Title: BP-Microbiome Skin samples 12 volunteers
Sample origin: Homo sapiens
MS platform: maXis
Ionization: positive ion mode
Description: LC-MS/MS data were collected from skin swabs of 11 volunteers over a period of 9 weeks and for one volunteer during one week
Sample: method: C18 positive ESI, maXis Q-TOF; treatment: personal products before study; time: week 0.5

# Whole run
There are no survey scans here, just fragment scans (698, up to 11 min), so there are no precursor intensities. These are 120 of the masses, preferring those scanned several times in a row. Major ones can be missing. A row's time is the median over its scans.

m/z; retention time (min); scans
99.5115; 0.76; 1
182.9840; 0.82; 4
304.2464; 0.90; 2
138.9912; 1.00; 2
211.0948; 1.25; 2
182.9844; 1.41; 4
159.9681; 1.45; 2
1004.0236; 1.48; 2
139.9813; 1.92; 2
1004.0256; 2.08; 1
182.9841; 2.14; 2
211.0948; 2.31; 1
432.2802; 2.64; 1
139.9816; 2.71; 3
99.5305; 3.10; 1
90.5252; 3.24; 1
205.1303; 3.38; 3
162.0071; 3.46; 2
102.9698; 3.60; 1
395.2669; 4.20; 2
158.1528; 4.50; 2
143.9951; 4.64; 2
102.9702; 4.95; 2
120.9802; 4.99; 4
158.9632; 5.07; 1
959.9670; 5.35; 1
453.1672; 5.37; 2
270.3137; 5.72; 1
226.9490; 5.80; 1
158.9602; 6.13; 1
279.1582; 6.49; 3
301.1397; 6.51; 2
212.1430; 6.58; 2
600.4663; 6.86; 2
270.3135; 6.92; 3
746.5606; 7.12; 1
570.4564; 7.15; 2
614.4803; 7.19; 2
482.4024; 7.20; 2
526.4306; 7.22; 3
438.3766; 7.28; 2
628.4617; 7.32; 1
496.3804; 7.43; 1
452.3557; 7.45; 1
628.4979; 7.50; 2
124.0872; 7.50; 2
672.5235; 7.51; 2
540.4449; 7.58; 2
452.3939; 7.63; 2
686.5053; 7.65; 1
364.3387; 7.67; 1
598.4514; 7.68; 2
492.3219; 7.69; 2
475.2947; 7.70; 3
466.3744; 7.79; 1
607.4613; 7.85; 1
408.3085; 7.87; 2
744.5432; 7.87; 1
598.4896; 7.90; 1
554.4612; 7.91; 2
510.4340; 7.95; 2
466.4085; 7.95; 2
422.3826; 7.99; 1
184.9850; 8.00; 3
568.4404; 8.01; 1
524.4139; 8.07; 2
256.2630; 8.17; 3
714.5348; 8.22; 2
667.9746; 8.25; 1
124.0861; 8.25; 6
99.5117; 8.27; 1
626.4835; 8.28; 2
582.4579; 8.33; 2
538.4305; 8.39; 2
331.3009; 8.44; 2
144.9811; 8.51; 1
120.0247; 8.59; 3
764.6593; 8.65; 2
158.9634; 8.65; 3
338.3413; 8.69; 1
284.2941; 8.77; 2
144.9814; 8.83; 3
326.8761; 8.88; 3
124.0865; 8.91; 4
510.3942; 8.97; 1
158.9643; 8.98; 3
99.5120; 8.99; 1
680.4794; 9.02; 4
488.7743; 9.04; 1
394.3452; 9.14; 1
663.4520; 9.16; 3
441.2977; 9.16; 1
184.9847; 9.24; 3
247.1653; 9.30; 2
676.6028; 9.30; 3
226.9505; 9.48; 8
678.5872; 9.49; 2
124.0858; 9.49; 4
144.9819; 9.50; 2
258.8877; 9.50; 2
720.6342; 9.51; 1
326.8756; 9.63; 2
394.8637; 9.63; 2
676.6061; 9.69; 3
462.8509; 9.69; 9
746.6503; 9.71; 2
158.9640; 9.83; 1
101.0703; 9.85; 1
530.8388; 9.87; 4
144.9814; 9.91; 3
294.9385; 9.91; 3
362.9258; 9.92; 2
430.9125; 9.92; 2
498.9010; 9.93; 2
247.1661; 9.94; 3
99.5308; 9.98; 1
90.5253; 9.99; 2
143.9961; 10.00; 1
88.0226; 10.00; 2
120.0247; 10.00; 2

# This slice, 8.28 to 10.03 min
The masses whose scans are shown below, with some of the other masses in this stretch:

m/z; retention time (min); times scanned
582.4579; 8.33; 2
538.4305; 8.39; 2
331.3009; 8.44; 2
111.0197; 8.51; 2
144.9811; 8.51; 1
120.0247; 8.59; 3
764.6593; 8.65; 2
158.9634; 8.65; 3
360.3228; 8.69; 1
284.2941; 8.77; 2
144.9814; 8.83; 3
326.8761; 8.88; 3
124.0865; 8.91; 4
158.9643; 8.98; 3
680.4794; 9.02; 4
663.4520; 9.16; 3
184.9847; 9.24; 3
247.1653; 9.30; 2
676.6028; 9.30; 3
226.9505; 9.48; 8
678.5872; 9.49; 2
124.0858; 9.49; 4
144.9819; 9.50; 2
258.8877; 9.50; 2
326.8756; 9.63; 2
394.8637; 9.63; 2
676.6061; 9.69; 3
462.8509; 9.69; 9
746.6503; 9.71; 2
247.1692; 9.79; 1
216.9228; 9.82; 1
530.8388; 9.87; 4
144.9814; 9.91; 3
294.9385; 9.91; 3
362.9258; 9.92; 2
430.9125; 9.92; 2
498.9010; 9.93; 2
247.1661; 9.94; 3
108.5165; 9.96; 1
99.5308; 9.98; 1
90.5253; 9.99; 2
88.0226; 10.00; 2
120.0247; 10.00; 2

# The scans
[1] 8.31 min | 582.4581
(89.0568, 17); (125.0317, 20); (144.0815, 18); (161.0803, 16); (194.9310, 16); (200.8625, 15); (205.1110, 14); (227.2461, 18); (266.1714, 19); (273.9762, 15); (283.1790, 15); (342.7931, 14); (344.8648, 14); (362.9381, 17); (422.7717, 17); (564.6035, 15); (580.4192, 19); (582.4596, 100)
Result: Best ion formula, uncertain: C30H64NO9+. The call may need more than this one scan. Much of the strong signal is not assigned to this ion.

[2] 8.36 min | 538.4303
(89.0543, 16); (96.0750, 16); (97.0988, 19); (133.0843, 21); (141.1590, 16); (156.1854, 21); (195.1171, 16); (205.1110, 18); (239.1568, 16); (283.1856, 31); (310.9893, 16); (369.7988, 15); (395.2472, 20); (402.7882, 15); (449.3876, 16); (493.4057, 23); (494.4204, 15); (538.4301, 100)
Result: Losses from the precursor: CH3NO to 493.4057. No formula scored well. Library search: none.

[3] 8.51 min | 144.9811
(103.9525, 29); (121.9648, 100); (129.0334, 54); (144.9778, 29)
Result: Probably not a sample metabolite as such: iron adduct ion, FeC3H7NO2+. This scan alone may not settle the call.

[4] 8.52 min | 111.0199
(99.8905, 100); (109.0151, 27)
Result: Best ion formula, uncertain: C2H8O3P+. This scan alone may not settle the call.

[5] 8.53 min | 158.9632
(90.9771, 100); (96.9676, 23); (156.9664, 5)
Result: Reads as salt cluster ion. This scan alone may not settle the call.

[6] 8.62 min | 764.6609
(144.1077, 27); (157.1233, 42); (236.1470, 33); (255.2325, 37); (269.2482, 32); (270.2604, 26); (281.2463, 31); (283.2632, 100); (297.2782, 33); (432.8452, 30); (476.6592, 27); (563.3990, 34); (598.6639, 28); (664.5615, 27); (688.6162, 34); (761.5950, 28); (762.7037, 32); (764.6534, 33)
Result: No formula scored well. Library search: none.

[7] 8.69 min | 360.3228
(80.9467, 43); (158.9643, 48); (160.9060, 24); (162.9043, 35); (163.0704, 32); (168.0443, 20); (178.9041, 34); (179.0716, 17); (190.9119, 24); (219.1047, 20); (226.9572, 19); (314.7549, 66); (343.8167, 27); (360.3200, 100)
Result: Best ion formula, uncertain: C22H43NNaO+. Another ion of the same compound would help confirm this. Much of the strong signal is not assigned to this ion.

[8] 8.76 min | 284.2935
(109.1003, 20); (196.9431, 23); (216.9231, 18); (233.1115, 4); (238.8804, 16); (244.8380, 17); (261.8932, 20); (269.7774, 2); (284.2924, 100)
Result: Best ion formula, uncertain: C18H38NO+. This scan alone may not settle the call.

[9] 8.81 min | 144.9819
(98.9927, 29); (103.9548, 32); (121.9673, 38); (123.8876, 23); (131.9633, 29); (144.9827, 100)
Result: Best ion formula, uncertain: C2H7ClO3P+.

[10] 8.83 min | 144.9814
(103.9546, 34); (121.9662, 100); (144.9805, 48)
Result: Probably not a sample metabolite as such: iron adduct ion, FeC3H7NO2+. This scan alone may not settle the call.

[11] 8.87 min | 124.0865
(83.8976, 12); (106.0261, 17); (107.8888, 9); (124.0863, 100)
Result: Best ion formula, uncertain: C6H10N3+.

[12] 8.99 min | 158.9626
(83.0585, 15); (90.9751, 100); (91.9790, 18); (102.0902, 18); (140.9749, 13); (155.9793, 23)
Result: Reads as salt cluster ion. This scan alone may not settle the call.

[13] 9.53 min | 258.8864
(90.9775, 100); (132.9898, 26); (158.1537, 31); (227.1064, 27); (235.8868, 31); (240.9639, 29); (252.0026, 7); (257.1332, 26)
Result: Reads as inorganic or metal-containing ion. This scan alone may not settle the call.

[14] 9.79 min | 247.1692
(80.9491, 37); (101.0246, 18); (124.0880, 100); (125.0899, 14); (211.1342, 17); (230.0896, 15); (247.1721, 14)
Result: Best ion formula, uncertain: C12H19N6+. This scan alone may not settle the call.
Annotated peaks:
  124.0880 C6H10N3+

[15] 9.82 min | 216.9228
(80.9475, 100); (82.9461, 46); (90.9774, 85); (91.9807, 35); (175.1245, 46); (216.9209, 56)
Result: Probably not a sample metabolite as such: salt cluster ion, C2O2ClF3Na3+. This scan alone may not settle the call.

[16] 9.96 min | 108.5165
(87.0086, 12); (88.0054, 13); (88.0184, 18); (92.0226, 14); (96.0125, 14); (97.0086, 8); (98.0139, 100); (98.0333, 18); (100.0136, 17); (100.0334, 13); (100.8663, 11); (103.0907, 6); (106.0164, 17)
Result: No formula scored well. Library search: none.

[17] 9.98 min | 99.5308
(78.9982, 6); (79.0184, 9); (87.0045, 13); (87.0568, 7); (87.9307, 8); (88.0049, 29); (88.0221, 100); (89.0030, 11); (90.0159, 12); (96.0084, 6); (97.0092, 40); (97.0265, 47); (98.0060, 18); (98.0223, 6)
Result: No formula scored well. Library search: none.

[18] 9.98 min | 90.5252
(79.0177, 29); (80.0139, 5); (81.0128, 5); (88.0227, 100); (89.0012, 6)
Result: No formula scored well. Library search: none.

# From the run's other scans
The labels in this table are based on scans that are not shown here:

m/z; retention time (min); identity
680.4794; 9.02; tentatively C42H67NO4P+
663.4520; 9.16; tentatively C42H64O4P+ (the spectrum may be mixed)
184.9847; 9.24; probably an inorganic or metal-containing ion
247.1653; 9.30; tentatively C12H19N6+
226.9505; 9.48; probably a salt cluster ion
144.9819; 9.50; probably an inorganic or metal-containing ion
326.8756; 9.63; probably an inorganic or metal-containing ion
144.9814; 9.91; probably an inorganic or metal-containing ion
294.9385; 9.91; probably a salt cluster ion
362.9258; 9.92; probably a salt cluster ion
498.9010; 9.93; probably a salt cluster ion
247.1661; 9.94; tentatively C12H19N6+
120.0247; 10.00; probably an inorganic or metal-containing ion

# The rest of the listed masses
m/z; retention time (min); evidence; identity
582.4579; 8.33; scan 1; tentatively C30H64NO9+ (the spectrum may be mixed), in a PEG-type series, so probably a contaminant
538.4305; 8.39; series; likely a PEG-type polymer or detergent, one of a series with steps of C2H4O
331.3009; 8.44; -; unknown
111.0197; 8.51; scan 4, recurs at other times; tentatively C2H8O3P+ (perhaps background, or a peak's tail)
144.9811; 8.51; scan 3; probably an iron adduct ion
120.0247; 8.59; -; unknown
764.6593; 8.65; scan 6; unknown
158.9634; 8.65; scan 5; probably a salt cluster ion
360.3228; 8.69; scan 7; tentatively C22H43NNaO+ (the spectrum may be mixed)
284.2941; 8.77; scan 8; tentatively C18H38NO+
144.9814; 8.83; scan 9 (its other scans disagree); tentatively C2H7ClO3P+
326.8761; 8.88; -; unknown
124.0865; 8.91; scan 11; tentatively C6H10N3+
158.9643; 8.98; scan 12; probably a salt cluster ion
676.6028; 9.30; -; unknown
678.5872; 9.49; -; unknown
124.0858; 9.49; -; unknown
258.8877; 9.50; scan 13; probably an inorganic or metal-containing ion
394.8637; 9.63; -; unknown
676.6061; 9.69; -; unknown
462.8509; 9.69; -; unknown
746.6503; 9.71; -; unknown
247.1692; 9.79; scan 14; tentatively C12H19N6+
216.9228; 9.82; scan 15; probably a salt cluster ion
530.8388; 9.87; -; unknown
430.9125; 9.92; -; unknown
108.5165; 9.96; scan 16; unknown
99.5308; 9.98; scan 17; unknown
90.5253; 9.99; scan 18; unknown
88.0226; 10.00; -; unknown